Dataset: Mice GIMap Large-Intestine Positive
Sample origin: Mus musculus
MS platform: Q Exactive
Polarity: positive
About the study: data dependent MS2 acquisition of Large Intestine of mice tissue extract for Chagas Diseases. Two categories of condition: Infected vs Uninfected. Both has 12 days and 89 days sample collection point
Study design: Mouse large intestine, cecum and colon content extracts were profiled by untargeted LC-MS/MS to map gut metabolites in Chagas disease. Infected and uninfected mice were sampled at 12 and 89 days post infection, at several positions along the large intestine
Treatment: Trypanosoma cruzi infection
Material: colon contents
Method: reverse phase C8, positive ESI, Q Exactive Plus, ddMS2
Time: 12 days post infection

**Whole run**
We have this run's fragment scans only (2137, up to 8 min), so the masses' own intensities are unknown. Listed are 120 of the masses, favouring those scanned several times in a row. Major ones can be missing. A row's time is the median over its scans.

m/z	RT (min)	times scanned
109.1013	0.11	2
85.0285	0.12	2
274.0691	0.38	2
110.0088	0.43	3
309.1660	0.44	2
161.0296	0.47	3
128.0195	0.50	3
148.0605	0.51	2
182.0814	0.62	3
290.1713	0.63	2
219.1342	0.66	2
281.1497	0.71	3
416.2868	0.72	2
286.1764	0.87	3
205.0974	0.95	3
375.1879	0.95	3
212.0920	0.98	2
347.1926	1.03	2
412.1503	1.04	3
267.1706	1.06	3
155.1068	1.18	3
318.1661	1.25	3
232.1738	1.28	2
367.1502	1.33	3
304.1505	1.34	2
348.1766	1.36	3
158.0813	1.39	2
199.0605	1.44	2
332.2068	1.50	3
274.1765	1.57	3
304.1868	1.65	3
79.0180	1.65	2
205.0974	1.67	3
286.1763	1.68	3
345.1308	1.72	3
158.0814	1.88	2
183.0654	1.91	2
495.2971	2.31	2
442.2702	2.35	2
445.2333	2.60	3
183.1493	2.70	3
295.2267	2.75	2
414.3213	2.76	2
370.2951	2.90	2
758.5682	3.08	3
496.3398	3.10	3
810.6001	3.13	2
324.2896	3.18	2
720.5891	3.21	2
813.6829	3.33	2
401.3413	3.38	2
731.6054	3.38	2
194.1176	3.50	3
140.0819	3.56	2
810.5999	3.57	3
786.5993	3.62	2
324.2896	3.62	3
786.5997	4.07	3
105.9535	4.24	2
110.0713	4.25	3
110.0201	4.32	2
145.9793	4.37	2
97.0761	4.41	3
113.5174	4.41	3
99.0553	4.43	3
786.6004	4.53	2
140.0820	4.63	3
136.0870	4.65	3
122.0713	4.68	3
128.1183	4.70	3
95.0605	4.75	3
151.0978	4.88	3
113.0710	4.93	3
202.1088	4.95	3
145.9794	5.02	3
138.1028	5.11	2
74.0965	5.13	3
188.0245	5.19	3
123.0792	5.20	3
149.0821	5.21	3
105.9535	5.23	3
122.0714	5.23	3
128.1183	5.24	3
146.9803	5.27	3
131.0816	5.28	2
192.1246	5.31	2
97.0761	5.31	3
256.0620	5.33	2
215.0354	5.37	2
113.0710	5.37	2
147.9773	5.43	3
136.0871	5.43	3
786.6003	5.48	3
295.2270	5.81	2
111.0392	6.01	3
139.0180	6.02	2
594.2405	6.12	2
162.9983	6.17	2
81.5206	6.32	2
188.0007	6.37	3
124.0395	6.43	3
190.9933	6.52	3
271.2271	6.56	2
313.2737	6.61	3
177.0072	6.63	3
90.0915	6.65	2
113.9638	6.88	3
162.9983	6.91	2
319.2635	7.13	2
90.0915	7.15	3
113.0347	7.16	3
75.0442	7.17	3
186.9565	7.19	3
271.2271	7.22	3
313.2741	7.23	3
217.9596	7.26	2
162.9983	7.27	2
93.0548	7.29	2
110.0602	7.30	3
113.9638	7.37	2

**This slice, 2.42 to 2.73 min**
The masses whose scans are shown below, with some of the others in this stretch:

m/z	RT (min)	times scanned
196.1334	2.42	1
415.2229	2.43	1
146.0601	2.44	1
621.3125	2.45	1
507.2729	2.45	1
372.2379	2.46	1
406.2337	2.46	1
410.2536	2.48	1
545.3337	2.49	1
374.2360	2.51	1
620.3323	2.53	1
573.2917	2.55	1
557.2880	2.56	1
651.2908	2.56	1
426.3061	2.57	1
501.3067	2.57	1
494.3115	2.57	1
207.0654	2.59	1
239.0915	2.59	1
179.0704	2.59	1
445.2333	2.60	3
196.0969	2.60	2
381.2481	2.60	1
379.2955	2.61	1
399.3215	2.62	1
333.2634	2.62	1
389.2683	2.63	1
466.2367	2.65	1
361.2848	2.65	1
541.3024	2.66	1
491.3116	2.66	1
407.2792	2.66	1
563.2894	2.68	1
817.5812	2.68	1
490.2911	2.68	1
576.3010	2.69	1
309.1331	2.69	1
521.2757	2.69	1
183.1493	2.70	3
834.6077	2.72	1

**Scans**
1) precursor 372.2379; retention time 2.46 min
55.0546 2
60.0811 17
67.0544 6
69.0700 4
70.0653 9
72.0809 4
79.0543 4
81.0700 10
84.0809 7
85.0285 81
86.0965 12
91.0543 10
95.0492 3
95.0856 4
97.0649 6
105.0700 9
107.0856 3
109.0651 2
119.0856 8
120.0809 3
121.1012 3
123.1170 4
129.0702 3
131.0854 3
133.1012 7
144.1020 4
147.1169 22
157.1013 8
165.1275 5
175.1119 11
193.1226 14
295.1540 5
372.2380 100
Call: Fragments are those of a acylcarnitine. Mass fits CAR 12:2;O2, C19H33NO6, as [M+H]+.
Assigned peaks:
60.0811 = C3H10N+
67.0544 = C5H7+
69.0700 = C5H9+
70.0653 = C4H8N+
72.0809 = C4H10N+
79.0543 = C6H7+
81.0700 = C6H9+
84.0809 = C5H10N+
85.0285 = C4H5O2+
86.0965 = C5H12N+
91.0543 = C7H7+
95.0856 = C7H11+
97.0649 = C6H9O+
105.0700 = C8H9+
107.0856 = C8H11+
119.0856 = C9H11+
123.1170 = C9H15+
133.1012 = C10H13+
144.1020 = C7H14NO2+
147.1169 = C11H15+
157.1013 = C12H13+
165.1275 = C11H17O+
175.1119 = C12H15O+
193.1226 = C12H17O2+
295.1540 = C16H23O5+
372.2380 = C19H34NO6+ precursor

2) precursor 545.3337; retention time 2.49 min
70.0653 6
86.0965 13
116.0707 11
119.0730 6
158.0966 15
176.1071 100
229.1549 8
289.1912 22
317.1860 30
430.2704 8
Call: C29H45N4O6+; most likely C29H44N4O6 as [M+H]+. No structure assigned. (p = 0.77).
Assigned peaks:
70.0653 = C4H8N+
86.0965 = C5H12N+
116.0707 = C5H10NO2+
158.0966 = C11H12N+
176.1071 = C11H14NO+
229.1549 = C11H21N2O3+
289.1912 = C17H25N2O2+
317.1860 = C18H25N2O3+
430.2704 = C24H36N3O4+

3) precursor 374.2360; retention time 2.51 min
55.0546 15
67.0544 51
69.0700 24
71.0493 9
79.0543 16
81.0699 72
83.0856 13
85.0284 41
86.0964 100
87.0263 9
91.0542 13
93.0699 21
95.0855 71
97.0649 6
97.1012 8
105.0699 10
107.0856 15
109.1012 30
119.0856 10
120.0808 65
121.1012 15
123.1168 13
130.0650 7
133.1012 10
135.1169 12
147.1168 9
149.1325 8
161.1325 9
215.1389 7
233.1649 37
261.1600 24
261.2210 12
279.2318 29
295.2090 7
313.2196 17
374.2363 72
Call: Candidate ion formulas, none certain: C19H36NO4S+ 0.67. Top candidate: [M+H]+ of C19H35NO4S. Assuming C19H36NO4S+: fragment formulas: 313.2196 C18H33O2S+, 295.2090 C18H31OS+, 279.2318 C18H31O2+, 261.2210 C18H29O+, 161.1325 C12H17+, 149.1325 C11H17+, 147.1168 C11H15+, 135.1169 C10H15+, 133.1012 C10H13+, 130.0650 C9H8N+, 123.1168 C9H15+, 121.1012 C9H13+, 120.0808 C8H10N+, 119.0856 C9H11+, 109.1012 C8H13+, 107.0856 C8H11+, 105.0699 C8H9+, 97.1012 C7H13+, 97.0649 C6H9O+, 95.0855 C7H11+, 93.0699 C7H9+, 91.0542 C7H7+, 87.0263 C4H7S+, 86.0964 C5H12N+, 85.0284 C4H5O2+, 83.0856 C6H11+, 81.0699 C6H9+, 79.0543 C6H7+, 71.0493 C4H7O+, 69.0700 C5H9+, 67.0544 C5H7+, 55.0546 C4H7+.

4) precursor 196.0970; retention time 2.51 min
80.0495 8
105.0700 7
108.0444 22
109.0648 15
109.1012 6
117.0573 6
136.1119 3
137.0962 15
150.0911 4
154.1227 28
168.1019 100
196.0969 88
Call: C10H14NO3+; most likely C10H13NO3 as [M+H]+. No structure assigned. (p = 0.89). Likely class: Pyridines and derivatives.
Assigned peaks:
80.0495 = C5H6N+
105.0700 = C8H9+ loss of C2H5NO3
108.0444 = C6H6NO+ loss of C4H8O2
109.0648 = C7H9O+ loss of C3H5NO2
109.1012 = C8H13+ loss of C2HNO3
137.0962 = C9H13O+ loss of CHNO2
150.0911 = C9H12NO+ loss of CH2O2
168.1019 = C9H14NO2+ loss of CO
196.0969 = C10H14NO3+ precursor

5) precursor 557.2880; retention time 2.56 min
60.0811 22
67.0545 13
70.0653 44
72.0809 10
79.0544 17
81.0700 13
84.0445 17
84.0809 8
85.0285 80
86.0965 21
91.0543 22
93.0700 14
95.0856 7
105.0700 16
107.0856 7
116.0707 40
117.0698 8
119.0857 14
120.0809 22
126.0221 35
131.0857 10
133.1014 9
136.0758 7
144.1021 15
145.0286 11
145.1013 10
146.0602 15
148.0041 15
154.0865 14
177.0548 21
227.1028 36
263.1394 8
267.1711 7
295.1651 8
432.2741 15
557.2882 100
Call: Ion formula probably C27H45N2O8S+. (p = 0.69).
Ranked candidates for C27H44N2O8S [M+H]+:
C[N+](C)(C)CC(CC(=O)[O-])OC(=O)CCCCC=CCC=CCC=CCC=CCC(=O)NCCS(=O)(=O)O (in silico), p=0.12
other, p=0.88
Assigned peaks:
60.0811 = C3H10N+
67.0545 = C5H7+
70.0653 = C4H8N+
72.0809 = C4H10N+
79.0544 = C6H7+
81.0700 = C6H9+
84.0445 = C4H6NO+
84.0809 = C5H10N+
85.0285 = C4H5O2+
86.0965 = C5H12N+
91.0543 = C7H7+
93.0700 = C7H9+
95.0856 = C7H11+
105.0700 = C8H9+
107.0856 = C8H11+
116.0707 = C5H10NO2+
117.0698 = C9H9+
119.0857 = C9H11+
120.0809 = C8H10N+
126.0221 = C2H8NO3S+
131.0857 = C10H11+
133.1014 = C10H13+
136.0758 = C8H10NO+
144.1021 = C7H14NO2+
145.0286 = C9H5O2+
145.1013 = C11H13+
146.0602 = C9H8NO+
154.0865 = C8H12NO2+
177.0548 = C10H9O3+
227.1028 = C10H15N2O4+
263.1394 = C14H19N2O3+
267.1711 = C14H23N2O3+
295.1651 = C15H23N2O4+
432.2741 = C25H38NO5+
557.2882 = C27H45N2O8S+ precursor

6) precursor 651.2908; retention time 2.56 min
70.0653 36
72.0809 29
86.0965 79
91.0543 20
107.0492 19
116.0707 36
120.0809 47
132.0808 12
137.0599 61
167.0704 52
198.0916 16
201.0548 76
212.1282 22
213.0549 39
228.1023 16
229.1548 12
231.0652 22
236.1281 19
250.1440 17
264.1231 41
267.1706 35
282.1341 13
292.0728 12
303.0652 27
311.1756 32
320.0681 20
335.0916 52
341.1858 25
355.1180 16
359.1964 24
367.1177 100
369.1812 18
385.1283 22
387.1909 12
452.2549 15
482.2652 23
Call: By mass alone: 132.0808 C9H10N+, 120.0809 C8H10N+, 116.0707 C5H10NO2+, 107.0492 C7H7O+, 91.0543 C7H7+, 86.0965 C5H12N+, 72.0809 C4H10N+, 70.0653 C4H8N+. Often a marker: 120.0809 (phenylalanine immonium), 91.0543 (benzyl or tropylium), 86.0965 (leucine or isoleucine immonium); isomers are possible. Candidate ion formulas, none certain: C35H43N2O10+ 0.17.

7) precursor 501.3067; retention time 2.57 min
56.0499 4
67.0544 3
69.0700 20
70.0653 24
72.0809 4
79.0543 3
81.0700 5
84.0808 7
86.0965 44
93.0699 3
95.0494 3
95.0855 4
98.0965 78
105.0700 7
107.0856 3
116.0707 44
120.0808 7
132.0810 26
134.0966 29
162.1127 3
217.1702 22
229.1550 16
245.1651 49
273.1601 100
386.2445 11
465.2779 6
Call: By mass alone: 134.0966 C9H12N+, 132.0810 C9H10N+, 120.0808 C8H10N+, 116.0707 C5H10NO2+, 105.0700 C8H9+, 98.0965 C6H12N+, 86.0965 C5H12N+, 84.0808 C5H10N+, 81.0700 C6H9+, 70.0653 C4H8N+, 69.0700 C5H9+. Often a marker: 86.0965 (leucine or isoleucine immonium), 70.0653 (proline immonium); isomers are possible. Candidate ion formulas, none certain: C27H41N4O5+ 0.46.

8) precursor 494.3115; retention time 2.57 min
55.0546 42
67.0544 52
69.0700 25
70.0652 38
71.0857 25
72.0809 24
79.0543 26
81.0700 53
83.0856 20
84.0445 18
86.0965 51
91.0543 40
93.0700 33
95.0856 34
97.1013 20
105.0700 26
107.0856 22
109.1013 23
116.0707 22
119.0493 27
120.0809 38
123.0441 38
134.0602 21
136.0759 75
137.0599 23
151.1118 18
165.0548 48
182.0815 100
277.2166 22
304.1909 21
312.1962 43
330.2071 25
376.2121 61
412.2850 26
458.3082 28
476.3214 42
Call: C27H44NO7+; most likely C27H43NO7 as [M+H]+. No structure assigned. (p = 0.89).
Assigned peaks:
55.0546 = C4H7+
67.0544 = C5H7+
69.0700 = C5H9+
70.0652 = C4H8N+
71.0857 = C5H11+
72.0809 = C4H10N+
79.0543 = C6H7+
81.0700 = C6H9+
83.0856 = C6H11+
84.0445 = C4H6NO+
86.0965 = C5H12N+
91.0543 = C7H7+
93.0700 = C7H9+
95.0856 = C7H11+
97.1013 = C7H13+
105.0700 = C8H9+
107.0856 = C8H11+
109.1013 = C8H13+
116.0707 = C5H10NO2+
119.0493 = C8H7O+
120.0809 = C8H10N+
123.0441 = C7H7O2+
134.0602 = C8H8NO+
136.0759 = C8H10NO+
137.0599 = C8H9O2+
151.1118 = C10H15O+
165.0548 = C9H9O3+
182.0815 = C9H12NO3+
277.2166 = C18H29O2+
304.1909 = C18H26NO3+
330.2071 = C20H28NO3+
376.2121 = C21H30NO5+
412.2850 = C26H38NO3+

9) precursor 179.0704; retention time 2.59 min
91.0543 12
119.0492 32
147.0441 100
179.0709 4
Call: [M+H]+ of C10H10O3; best candidate, uncertain: Methyl 4-hydroxycinnamate, COC(=O)C=Cc1ccc(O)cc1. (p = 0.66).
Ranked candidates for C10H10O3 [M+H]+:
Methyl 4-hydroxycinnamate, COC(=O)C=Cc1ccc(O)cc1, p=0.66
methyl (2E)-3-(3-hydroxyphenyl)acrylate, COC(=O)C=Cc1cccc(O)c1, p=0.04
other, p=0.30
Assigned peaks:
91.0543 = C7H7+ loss of C3H4O3
119.0492 = C8H7O+ loss of C2H4O2
147.0441 = C9H7O2+ loss of CH4O
179.0709 = C10H11O3+ precursor

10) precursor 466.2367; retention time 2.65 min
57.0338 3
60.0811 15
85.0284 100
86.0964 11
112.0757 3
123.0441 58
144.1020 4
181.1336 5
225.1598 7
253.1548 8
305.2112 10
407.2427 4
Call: By mass alone: 123.0441 C7H7O2+, 86.0964 C5H12N+, 85.0284 C4H5O2+, 60.0811 C3H10N+. Often a marker: 85.0284 (the acylcarnitine marker); isomers are possible. Candidate ion formulas, none certain: C23H36N3O5S+ 0.46.

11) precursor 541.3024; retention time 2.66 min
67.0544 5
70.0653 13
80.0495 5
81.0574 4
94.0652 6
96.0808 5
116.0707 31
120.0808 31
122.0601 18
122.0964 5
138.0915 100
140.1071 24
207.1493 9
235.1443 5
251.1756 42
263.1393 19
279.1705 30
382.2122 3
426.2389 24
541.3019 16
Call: C29H41N4O6+; most likely C29H40N4O6 as [M+H]+. No structure assigned. (p = 0.73).
Assigned peaks:
67.0544 = C5H7+
70.0653 = C4H8N+
80.0495 = C5H6N+
94.0652 = C6H8N+
96.0808 = C6H10N+
116.0707 = C5H10NO2+
120.0808 = C8H10N+
122.0601 = C7H8NO+
122.0964 = C8H12N+
138.0915 = C8H12NO+
140.1071 = C8H14NO+
207.1493 = C12H19N2O+
235.1443 = C13H19N2O2+
251.1756 = C14H23N2O2+
263.1393 = C14H19N2O3+
279.1705 = C15H23N2O3+
426.2389 = C24H32N3O4+
541.3019 = C29H41N4O6+ precursor

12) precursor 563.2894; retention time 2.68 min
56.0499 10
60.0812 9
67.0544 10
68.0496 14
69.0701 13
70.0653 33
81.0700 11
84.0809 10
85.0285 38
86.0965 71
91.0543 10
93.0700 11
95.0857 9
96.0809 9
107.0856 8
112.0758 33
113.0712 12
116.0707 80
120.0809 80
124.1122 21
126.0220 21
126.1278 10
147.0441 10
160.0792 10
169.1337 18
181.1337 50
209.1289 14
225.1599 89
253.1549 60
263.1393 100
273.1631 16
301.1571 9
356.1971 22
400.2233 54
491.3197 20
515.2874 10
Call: C28H43N4O6S+; most likely C28H42N4O6S as [M+H]+. No structure assigned. (p = 0.84).
Assigned peaks:
56.0499 = C3H6N+
60.0812 = C3H10N+
67.0544 = C5H7+
68.0496 = C4H6N+
69.0701 = C5H9+
70.0653 = C4H8N+
81.0700 = C6H9+
84.0809 = C5H10N+
85.0285 = C4H5O2+
86.0965 = C5H12N+
91.0543 = C7H7+
93.0700 = C7H9+
95.0857 = C7H11+
96.0809 = C6H10N+
107.0856 = C8H11+
112.0758 = C6H10NO+
113.0712 = C5H9N2O+
116.0707 = C5H10NO2+
120.0809 = C8H10N+
124.1122 = C8H14N+
126.0220 = C2H8NO3S+
126.1278 = C8H16N+
147.0441 = C9H7O2+
160.0792 = C7H14NOS+
169.1337 = C9H17N2O+
181.1337 = C10H17N2O+
209.1289 = C11H17N2O2+
225.1599 = C12H21N2O2+
253.1549 = C13H21N2O3+
263.1393 = C14H19N2O3+
356.1971 = C20H26N3O3+
400.2233 = C22H30N3O4+
515.2874 = C27H39N4O6+ loss of CH4S

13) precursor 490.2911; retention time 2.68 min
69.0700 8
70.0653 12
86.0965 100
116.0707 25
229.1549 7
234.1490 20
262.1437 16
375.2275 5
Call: C26H40N3O6+; most likely C26H39N3O6 as [M+H]+. No structure assigned. (p = 0.86). Likely class: Carboxylic acids and derivatives.
Assigned peaks:
69.0700 = C5H9+
70.0653 = C4H8N+
86.0965 = C5H12N+
116.0707 = C5H10NO2+
229.1549 = C11H21N2O3+
234.1490 = C14H20NO2+
262.1437 = C15H20NO3+
375.2275 = C21H31N2O4+

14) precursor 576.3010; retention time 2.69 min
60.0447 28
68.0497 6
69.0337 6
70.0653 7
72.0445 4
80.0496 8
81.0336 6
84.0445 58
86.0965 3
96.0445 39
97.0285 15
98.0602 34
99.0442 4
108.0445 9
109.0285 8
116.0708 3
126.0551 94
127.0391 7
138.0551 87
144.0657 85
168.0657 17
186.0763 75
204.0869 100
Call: Ion formula probably C27H46NO12+. (p = 0.75).
Assigned peaks:
60.0447 = C2H6NO+
68.0497 = C4H6N+
69.0337 = C4H5O+
70.0653 = C4H8N+
72.0445 = C3H6NO+
80.0496 = C5H6N+
81.0336 = C5H5O+
84.0445 = C4H6NO+
96.0445 = C5H6NO+
97.0285 = C5H5O2+
98.0602 = C5H8NO+
108.0445 = C6H6NO+
109.0285 = C6H5O2+
126.0551 = C6H8NO2+
127.0391 = C6H7O3+
138.0551 = C7H8NO2+
144.0657 = C6H10NO3+
168.0657 = C8H10NO3+
186.0763 = C8H12NO4+
204.0869 = C8H14NO5+

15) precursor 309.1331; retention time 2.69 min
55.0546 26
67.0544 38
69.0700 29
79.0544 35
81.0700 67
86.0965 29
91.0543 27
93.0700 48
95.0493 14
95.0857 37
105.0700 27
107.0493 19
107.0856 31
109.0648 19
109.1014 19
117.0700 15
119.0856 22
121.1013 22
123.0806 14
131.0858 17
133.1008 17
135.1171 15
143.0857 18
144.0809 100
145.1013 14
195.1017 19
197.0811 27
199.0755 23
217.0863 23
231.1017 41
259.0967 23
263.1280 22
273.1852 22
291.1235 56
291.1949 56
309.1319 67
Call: Mass differences fit H2O to 291.1235, CH2O2 to 263.1280, C6H8O6 to 133.1008. By mass alone: 145.1013 C11H13+, 144.0809 C10H10N+, 143.0857 C11H11+, 135.1171 C10H15+, 133.1008 C10H13+, 131.0858 C10H11+, 123.0806 C8H11O+, 121.1013 C9H13+, 119.0856 C9H11+, 117.0700 C9H9+, 109.1014 C8H13+, 109.0648 C7H9O+, 107.0856 C8H11+, 107.0493 C7H7O+, 105.0700 C8H9+, 95.0857 C7H11+, 95.0493 C6H7O+, 93.0700 C7H9+, 91.0543 C7H7+, 86.0965 C5H12N+, 81.0700 C6H9+, 79.0544 C6H7+, 69.0700 C5H9+, 67.0544 C5H7+, 55.0546 C4H7+. Often a marker: 91.0543 (benzyl or tropylium), 86.0965 (leucine or isoleucine immonium); isomers are possible.

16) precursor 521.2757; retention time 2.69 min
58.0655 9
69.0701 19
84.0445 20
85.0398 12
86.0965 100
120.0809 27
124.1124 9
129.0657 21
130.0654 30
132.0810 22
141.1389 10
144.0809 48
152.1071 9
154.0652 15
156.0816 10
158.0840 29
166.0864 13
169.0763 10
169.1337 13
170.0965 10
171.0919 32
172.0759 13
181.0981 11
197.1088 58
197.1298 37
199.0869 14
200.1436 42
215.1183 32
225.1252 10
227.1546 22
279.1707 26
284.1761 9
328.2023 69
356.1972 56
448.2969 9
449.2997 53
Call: By mass alone: 171.0919 C11H11N2+, 170.0965 C12H12N+, 169.1337 C9H17N2O+, 152.1071 C9H14NO+, 144.0809 C10H10N+, 141.1389 C8H17N2+, 132.0810 C9H10N+, 130.0654 C9H8N+, 129.0657 C5H9N2O2+, 124.1124 C8H14N+, 120.0809 C8H10N+, 86.0965 C5H12N+, 85.0398 C3H5N2O+, 84.0445 C4H6NO+, 69.0701 C5H9+, 58.0655 C3H8N+. Often a marker: 130.0654 (indole methylene), 120.0809 (phenylalanine immonium), 86.0965 (leucine or isoleucine immonium); isomers are possible.

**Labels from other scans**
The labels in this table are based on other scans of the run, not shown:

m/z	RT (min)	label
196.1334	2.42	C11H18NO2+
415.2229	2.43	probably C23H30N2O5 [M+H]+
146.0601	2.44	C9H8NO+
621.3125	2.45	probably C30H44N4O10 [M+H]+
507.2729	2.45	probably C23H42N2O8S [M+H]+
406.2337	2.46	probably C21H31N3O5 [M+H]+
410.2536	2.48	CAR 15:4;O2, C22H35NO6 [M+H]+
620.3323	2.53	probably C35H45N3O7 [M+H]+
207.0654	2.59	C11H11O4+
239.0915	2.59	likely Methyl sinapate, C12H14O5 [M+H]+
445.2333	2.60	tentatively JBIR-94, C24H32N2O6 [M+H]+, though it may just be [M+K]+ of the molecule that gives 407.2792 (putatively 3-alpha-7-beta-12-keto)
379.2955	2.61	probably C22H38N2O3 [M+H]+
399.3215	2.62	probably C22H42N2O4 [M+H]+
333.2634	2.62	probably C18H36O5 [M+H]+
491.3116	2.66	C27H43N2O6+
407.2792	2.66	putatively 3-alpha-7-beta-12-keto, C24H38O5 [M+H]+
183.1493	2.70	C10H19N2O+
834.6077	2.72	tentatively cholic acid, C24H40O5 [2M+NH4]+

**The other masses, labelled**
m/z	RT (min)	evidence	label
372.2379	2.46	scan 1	CAR 12:2;O2, C19H33NO6 [M+H]+
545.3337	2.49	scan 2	probably C29H44N4O6 [M+H]+
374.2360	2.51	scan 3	unknown
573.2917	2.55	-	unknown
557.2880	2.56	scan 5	tentatively C27H45N2O8S+
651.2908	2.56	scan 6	unknown
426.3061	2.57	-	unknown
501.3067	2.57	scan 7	unknown
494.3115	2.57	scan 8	probably C27H43NO7 [M+H]+
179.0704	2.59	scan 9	tentatively Methyl 4-hydroxycinnamate, C10H10O3 [M+H]+
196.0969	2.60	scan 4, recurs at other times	probably C10H13NO3 [M+H]+ (perhaps background, or a peak's tail)
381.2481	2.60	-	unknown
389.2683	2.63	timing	probably [M+H-H2O]+ of the molecule that gives 407.2792 (putatively 3-alpha-7-beta-12-keto)
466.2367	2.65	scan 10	unknown
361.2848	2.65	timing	probably [M+H-H2O]+ of the molecule that gives 379.2955 (C22H38N2O3)
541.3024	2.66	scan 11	probably C29H40N4O6 [M+H]+
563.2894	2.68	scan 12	probably C28H42N4O6S [M+H]+
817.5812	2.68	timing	probably [2M+H]+ of the molecule that gives 834.6077 (tentatively cholic acid)
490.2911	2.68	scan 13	probably C26H39N3O6 [M+H]+
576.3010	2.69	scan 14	tentatively C27H46NO12+
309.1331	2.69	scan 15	unknown
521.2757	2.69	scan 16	unknown

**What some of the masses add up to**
- At 2.61 min, 2 masses probably come from one molecule, C22H38N2O3: 379.2955 [M+H]+ and 361.2848 [M+H-H2O]+.
- At 2.66 min, 2 masses probably come from one molecule, putatively 3-alpha-7-beta-12-keto (C24H38O5): 407.2792 [M+H]+ and 389.2683 [M+H-H2O]+.
- At 2.72 min, 2 masses probably come from one molecule, tentatively cholic acid (C24H40O5): 834.6077 [2M+NH4]+ and 817.5812 [2M+H]+.